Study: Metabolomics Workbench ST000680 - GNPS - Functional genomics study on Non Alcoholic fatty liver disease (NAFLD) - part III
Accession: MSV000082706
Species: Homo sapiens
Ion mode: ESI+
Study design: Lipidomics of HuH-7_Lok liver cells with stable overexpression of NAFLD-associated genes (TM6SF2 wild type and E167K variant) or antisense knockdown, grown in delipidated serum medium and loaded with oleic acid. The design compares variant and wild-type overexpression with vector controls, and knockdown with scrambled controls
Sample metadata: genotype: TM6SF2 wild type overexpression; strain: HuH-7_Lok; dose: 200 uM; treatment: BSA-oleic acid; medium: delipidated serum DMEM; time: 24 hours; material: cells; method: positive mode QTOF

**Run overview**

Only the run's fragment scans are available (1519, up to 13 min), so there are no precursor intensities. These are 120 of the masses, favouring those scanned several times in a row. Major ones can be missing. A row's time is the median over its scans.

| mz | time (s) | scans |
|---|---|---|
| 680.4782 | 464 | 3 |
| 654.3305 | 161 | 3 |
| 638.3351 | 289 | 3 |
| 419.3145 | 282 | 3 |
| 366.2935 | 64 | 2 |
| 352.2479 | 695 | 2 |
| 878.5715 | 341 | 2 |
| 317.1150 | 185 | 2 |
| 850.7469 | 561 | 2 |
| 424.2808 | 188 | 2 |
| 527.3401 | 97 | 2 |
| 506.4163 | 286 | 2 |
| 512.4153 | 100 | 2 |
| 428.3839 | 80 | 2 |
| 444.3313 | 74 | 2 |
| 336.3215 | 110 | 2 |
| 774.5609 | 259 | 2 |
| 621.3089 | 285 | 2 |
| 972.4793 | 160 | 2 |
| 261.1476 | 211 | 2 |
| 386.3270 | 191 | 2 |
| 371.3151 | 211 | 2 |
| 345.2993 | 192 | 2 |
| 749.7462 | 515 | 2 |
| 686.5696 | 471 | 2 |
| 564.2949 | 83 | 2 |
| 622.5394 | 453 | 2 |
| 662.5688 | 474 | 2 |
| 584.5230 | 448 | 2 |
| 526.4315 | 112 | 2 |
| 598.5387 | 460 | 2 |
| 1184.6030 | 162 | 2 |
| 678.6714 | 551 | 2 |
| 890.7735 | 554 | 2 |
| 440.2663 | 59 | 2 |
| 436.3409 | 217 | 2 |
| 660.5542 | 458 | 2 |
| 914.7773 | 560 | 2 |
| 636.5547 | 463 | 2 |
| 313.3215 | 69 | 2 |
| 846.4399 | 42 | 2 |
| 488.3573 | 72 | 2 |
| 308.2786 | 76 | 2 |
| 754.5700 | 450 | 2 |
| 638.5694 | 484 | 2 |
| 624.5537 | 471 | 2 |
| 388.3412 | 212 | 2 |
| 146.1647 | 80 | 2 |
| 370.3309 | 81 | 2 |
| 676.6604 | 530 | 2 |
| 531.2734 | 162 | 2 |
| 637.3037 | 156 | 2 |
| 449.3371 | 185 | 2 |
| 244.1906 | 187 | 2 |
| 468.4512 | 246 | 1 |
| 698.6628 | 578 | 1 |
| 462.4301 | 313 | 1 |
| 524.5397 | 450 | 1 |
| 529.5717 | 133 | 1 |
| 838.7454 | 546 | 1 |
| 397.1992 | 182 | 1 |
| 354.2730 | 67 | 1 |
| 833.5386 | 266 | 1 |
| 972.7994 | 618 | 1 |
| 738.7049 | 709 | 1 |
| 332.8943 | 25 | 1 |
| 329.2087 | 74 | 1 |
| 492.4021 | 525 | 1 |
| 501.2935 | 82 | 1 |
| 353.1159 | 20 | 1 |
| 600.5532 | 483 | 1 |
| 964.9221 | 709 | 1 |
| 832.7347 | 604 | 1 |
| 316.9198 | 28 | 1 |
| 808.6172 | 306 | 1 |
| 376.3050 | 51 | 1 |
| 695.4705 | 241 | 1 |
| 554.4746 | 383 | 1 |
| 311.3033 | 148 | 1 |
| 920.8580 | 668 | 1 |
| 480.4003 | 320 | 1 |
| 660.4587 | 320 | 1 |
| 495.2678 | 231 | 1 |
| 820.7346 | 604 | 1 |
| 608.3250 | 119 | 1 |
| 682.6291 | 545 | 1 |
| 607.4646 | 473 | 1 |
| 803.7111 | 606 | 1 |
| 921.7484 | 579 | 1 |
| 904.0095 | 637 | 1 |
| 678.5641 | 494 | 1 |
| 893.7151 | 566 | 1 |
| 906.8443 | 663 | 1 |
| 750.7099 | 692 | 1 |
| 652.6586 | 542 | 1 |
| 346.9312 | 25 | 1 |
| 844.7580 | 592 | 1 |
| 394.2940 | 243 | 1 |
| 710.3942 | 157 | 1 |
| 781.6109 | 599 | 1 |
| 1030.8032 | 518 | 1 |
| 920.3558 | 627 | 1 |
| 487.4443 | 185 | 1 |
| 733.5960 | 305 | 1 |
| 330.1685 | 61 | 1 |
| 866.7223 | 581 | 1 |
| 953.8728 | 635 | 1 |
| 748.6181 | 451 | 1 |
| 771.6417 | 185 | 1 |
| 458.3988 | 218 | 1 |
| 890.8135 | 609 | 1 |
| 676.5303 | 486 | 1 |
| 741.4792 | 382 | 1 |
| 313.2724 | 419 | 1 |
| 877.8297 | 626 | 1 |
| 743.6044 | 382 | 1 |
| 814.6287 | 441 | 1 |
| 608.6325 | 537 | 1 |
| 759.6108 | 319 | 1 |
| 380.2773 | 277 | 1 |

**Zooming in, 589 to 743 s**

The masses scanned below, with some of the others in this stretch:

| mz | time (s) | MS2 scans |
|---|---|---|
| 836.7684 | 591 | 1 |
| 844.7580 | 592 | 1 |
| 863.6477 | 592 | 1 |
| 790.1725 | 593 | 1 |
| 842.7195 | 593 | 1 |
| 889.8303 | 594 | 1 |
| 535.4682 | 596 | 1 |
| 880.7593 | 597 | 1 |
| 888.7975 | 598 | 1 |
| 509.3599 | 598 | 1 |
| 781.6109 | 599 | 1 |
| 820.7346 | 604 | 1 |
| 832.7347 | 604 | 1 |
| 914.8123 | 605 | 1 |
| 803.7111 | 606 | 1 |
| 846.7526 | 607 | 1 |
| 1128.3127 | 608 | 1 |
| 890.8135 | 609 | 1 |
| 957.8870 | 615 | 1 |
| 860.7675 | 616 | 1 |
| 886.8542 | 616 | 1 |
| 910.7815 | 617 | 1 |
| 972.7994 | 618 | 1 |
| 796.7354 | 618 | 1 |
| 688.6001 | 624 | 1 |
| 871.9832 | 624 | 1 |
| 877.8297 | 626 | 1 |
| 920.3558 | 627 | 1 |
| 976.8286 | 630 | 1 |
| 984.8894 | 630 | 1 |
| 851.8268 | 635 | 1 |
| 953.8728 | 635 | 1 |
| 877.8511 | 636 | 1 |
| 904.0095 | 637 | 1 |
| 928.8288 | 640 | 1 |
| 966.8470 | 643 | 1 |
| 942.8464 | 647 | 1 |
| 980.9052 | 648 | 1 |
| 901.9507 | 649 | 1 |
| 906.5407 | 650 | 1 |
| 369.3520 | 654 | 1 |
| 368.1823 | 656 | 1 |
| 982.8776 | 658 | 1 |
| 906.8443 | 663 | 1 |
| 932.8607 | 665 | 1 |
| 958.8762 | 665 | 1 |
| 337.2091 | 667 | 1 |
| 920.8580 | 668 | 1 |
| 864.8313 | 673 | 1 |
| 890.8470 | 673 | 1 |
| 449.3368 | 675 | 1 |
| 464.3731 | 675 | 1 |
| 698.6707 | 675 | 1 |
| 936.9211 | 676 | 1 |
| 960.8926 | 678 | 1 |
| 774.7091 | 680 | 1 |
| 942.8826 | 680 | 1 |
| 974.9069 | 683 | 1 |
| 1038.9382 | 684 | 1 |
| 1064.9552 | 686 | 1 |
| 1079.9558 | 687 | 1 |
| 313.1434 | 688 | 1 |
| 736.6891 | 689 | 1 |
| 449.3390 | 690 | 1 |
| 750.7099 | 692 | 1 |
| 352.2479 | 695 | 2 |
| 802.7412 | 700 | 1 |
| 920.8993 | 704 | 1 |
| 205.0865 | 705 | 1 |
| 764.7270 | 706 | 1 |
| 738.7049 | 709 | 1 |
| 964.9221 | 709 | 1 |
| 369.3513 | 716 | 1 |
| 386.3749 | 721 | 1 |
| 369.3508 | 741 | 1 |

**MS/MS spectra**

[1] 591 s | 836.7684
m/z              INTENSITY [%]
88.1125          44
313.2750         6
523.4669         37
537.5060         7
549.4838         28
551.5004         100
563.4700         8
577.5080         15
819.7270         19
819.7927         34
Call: Composition C52H102NO6+; not identified further. Confidence 0.97. Class: Glycerolipids. A better scan would help confirm this.
Peaks: 313.2750: C19H37O3+; 551.5004: C35H67O4+; 577.5080: C36H67NO4+•

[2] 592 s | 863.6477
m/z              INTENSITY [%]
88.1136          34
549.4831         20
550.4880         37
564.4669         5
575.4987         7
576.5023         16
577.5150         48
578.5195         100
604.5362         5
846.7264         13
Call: Tentative composition C53H92KO6+.
Peaks: 549.4831: C37H66K+; 550.4880: C37H67K+•; 575.4987: C39H68K+; 576.5023: C39H69K+•; 578.5195: C39H71K+•

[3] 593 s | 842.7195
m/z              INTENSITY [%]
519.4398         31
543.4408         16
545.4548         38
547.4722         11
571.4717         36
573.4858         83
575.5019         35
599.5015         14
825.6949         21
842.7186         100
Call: [M+NH4]+ of TG 50:5, C53H92O6 (rule-based lipid annotation).
Peaks: 519.4398: C33H59O4+; 543.4408: C35H59O4+; 545.4548: C35H61O4+; 547.4722: C35H63O4+; 571.4717: C37H63O4+; 573.4858: C37H65O4+; 575.5019: C37H67O4+; 599.5015: C39H67O4+; 825.6949: C53H93O6+ loss of NH3; 842.7186: C53H96NO6+ (precursor)

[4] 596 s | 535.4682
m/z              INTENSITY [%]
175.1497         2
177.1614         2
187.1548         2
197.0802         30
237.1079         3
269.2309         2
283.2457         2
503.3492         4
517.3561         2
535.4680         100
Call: Tentative composition C32H64NaO4+.

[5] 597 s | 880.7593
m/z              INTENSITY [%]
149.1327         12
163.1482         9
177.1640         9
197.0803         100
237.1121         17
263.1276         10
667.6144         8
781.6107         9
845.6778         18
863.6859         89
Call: Low-mass fragments fit 163.1482 C12H19+, 149.1327 C11H17+.

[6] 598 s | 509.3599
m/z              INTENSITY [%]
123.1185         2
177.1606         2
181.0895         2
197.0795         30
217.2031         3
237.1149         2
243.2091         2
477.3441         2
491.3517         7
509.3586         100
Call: Precursor loses H2O to 491.3517.

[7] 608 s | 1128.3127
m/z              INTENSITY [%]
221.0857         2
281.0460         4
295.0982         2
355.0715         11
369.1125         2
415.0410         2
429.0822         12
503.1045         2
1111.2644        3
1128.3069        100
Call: Reads as siloxane background ion. Confidence 0.95.

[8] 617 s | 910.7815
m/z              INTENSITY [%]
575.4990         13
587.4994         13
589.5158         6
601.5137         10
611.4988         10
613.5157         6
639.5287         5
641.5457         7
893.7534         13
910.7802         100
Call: Composition C58H104NO6+; not identified further. A better scan would help confirm this.

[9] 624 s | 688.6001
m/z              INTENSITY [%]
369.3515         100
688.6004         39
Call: [M+NH4]+ of CE 20:5, C47H74O2 (rule-based lipid annotation).
Peaks: 369.3515: C27H45+; 688.6004: C47H78NO2+ (precursor)

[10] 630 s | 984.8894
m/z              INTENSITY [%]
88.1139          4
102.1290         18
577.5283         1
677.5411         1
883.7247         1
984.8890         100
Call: Tentative composition C63H118NO6+. A better scan would help confirm this.

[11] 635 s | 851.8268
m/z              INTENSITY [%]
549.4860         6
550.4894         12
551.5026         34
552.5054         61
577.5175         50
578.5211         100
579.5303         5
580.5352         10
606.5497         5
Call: Tentative composition C54H108NO5+. The selected precursor is its M+1 isotope peak.

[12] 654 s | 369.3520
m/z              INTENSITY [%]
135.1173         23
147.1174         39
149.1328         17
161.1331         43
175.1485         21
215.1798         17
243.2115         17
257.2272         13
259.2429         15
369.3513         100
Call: Composition C27H45+; not identified further. Confidence 1.00. Class: Steroids and steroid derivatives.
Peaks: 135.1173: C10H15+; 147.1174: C11H15+; 149.1328: C11H17+; 161.1331: C12H17+; 175.1485: C13H19+; 215.1798: C16H23+; 243.2115: C18H27+; 257.2272: C19H29+; 259.2429: C19H31+; 369.3513: C27H45+ (precursor)

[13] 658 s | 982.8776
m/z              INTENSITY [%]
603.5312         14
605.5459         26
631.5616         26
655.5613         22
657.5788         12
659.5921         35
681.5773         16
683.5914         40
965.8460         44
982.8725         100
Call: Composition C63H116NO6+; not identified further. A better scan would help confirm this.

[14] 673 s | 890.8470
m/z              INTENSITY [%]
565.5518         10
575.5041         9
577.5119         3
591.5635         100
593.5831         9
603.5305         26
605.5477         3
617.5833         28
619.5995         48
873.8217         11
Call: Composition C57H112NO5+; not identified further.

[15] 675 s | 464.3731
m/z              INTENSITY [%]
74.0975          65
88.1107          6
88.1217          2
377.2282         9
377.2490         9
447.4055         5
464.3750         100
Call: Tentative composition C28H50NO4+. A better scan would help confirm this. Confidence 0.73.
Peaks: 74.0975: C4H12N+; 464.3750: C28H50NO4+ (precursor)

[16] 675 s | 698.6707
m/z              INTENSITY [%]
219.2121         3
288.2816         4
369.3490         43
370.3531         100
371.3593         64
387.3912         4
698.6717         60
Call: Tentative composition C47H86NO2+. The selected precursor is its M+2 isotope peak.

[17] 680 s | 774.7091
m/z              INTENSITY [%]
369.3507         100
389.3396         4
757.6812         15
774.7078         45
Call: A weak lead: CE 26:4, C53H88O2, [M+NH4]+. Confidence 0.65.
Peaks: 369.3507: C27H45+; 389.3396: C26H45O2+; 757.6812: C53H89O2+ loss of NH3; 774.7078: C53H92NO2+ (precursor)

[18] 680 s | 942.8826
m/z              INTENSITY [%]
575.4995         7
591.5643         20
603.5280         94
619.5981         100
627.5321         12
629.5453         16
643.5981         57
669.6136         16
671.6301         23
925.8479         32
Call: Tentative composition C61H116NO5+. A better scan would help confirm this.

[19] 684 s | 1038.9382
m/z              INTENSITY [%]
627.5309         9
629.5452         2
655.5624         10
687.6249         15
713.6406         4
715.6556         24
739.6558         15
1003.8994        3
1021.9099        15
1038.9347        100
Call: Tentative composition C67H124NO6+.
Peaks: 627.5309: C41H71O4+; 655.5624: C43H75O4+; 687.6249: C45H83O4+; 713.6406: C47H85O4+; 715.6556: C47H87O4+; 739.6558: C49H87O4+; 1003.8994: C67H119O5+ loss of H2O + NH3; 1021.9099: C67H121O6+ loss of NH3; 1038.9347: C67H124NO6+ (precursor)

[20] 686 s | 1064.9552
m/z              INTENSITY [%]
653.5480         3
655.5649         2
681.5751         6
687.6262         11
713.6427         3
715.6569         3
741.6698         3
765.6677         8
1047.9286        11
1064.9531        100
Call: Tentative composition C69H126NO6+. Confidence 0.88. Class: Glycerolipids.
Peaks: 653.5480: C43H73O4+; 655.5649: C43H75O4+; 687.6262: C45H83O4+; 713.6427: C47H85O4+; 715.6569: C47H87O4+; 765.6677: C50H87NO4+•; 1047.9286: C69H123O6+ loss of NH3; 1064.9531: C69H126NO6+ (precursor)

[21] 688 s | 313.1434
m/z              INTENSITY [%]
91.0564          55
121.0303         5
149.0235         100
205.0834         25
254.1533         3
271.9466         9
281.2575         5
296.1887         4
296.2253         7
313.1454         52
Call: Tentative composition C19H21O4+. This spectrum alone may not be enough to confirm it. Confidence 0.58.
Peaks: 149.0235: C8H5O3+; 313.1454: C19H21O4+ (precursor)
Ranked candidates for C19H20O4 [M+H]+: Benzyl butyl phthalate, CCCCOC(=O)c1ccccc1C(=O)OCc1ccccc1 (0.48); none of these (0.52)

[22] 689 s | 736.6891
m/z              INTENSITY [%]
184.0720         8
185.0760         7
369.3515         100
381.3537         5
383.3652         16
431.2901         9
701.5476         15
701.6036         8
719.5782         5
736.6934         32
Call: A weak lead: CE 23:2, C50H86O2, [M+NH4]+. Confidence 0.51.
Peaks: 369.3515: C27H45+; 381.3537: C28H45+; 383.3652: C28H47+; 736.6934: C50H90NO2+ (precursor)

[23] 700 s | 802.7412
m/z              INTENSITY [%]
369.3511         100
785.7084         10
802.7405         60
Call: A weak lead: CE 28:4, C55H92O2, [M+NH4]+. Confidence 0.70.
Peaks: 369.3511: C27H45+; 802.7405: C55H96NO2+ (precursor)

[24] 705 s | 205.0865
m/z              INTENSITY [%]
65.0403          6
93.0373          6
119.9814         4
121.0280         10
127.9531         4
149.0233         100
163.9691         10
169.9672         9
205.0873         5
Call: Likely Monobutyl phthalate, CCCCOC(=O)c1ccccc1C(=O)O or a close isomer (C12H14O4, [M+H-H2O]+). Confidence 0.83. Class: Benzene and substituted derivatives.
Peaks: 121.0280: C7H5O2+ loss of C5H8O; 149.0233: C8H5O3+ loss of C4H8; 205.0873: C12H13O3+ (precursor)
Ranked candidates for C12H14O4 [M+H-H2O]+: Monobutyl phthalate, CCCCOC(=O)c1ccccc1C(=O)O (0.39); none of these (0.61)

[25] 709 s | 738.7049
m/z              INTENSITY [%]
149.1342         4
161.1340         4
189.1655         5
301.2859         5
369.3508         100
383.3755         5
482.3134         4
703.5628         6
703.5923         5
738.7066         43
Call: A weak lead: CE 23:1, C50H88O2, [M+NH4]+. A better scan would help confirm this. Confidence 0.65.
Peaks: 369.3508: C27H45+; 738.7066: C50H92NO2+ (precursor)

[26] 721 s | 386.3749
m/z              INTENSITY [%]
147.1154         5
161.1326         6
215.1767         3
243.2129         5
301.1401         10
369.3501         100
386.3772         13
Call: Precursor loses NH3 to 369.3501. Low-mass fragments fit 161.1326 C12H17+. Ranked ion formulas (unconfirmed): C27H48N+, score 0.43.

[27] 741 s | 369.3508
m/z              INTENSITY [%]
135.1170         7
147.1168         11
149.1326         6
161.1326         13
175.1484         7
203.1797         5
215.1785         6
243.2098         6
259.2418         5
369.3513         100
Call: Composition C27H45+; not identified further. Confidence 1.00. Class: Steroids and steroid derivatives.
Peaks: 135.1170: C10H15+; 147.1168: C11H15+; 149.1326: C11H17+; 161.1326: C12H17+; 175.1484: C13H19+; 203.1797: C15H23+; 215.1785: C16H23+; 243.2098: C18H27+; 259.2418: C19H31+; 369.3513: C27H45+ (precursor)

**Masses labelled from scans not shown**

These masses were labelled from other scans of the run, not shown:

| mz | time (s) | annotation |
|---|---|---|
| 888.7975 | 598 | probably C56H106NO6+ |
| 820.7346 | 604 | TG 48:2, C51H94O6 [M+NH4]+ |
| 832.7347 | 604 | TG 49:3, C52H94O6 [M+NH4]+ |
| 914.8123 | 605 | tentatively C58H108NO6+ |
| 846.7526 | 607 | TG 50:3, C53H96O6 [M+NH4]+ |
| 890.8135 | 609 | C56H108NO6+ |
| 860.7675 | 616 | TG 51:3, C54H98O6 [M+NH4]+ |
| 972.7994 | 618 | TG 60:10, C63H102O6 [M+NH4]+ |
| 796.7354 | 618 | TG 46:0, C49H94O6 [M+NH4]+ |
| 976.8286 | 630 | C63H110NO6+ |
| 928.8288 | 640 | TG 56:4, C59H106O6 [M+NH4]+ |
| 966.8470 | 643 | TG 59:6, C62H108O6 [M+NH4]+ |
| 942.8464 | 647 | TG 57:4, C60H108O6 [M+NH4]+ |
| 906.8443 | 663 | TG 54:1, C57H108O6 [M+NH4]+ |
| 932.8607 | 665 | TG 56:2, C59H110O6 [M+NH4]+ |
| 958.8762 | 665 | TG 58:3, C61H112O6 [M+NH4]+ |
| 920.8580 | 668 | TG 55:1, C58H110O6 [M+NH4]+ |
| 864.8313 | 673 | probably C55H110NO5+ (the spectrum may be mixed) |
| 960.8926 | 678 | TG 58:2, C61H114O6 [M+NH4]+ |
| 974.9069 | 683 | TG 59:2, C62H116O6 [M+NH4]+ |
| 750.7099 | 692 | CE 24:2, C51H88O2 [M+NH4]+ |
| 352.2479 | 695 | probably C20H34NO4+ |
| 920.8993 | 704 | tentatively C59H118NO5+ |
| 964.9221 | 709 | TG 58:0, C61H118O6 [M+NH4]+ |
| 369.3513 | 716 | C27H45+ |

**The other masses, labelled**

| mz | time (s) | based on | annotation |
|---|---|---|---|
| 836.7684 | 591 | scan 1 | probably C52H102NO6+ |
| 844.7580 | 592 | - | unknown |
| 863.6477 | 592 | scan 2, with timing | probably [M+K]+ of the molecule that gives 842.7195 (TG 50:5) |
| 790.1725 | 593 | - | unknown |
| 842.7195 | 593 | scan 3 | TG 50:5, C53H92O6 [M+NH4]+ |
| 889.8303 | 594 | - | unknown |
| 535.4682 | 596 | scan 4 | tentatively C32H64NaO4+ |
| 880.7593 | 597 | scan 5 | unknown |
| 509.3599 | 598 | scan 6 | unknown |
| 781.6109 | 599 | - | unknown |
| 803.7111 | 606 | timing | probably [M+H]+ of the molecule that gives 820.7346 (TG 48:2) |
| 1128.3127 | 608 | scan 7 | probably a siloxane background ion |
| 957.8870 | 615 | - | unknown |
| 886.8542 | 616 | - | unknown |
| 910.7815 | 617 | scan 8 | probably C58H104NO6+ |
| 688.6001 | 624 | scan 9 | CE 20:5, C47H74O2 [M+NH4]+ |
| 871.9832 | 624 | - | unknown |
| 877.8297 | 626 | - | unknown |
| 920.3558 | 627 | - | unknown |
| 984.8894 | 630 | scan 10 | tentatively C63H118NO6+ |
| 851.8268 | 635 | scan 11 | perhaps an isotope peak of C54H108NO5+ |
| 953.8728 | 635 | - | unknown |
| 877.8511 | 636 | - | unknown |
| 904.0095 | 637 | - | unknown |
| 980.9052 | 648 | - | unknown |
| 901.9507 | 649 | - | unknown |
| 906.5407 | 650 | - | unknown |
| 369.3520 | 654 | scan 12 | C27H45+ |
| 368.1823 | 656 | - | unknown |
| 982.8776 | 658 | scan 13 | probably C63H116NO6+ |
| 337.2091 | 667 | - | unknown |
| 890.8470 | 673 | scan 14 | probably C57H112NO5+ |
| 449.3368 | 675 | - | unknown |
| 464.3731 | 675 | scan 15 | tentatively C28H50NO4+ |
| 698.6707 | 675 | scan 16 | perhaps an isotope peak of C47H86NO2+ |
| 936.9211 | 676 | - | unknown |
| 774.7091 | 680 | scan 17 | tentatively CE 26:4, C53H88O2 [M+NH4]+ |
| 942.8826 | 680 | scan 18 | tentatively C61H116NO5+ |
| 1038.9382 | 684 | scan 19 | tentatively C67H124NO6+ |
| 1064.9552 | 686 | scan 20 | tentatively C69H126NO6+ |
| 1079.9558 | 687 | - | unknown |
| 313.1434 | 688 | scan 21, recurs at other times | tentatively C19H21O4+ (perhaps background, or a peak's tail) |
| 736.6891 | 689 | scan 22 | tentatively CE 23:2, C50H86O2 [M+NH4]+ |
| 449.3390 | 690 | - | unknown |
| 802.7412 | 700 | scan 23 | tentatively CE 28:4, C55H92O2 [M+NH4]+ |
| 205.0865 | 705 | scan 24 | likely Monobutyl phthalate or an isomer, C12H14O4 [M+H-H2O]+, usually a lab contaminant |
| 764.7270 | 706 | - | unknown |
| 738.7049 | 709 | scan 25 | tentatively CE 23:1, C50H88O2 [M+NH4]+ |
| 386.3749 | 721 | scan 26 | unknown |
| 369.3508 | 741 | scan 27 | C27H45+ |

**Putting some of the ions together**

- At 593 s, 2 masses probably come from one molecule, TG 50:5 (C53H92O6): 842.7195 [M+NH4]+ and 863.6477 [M+K]+.
- At 604 s, 2 masses probably come from one molecule, TG 48:2 (C51H94O6): 820.7346 [M+NH4]+ and 803.7111 [M+H]+.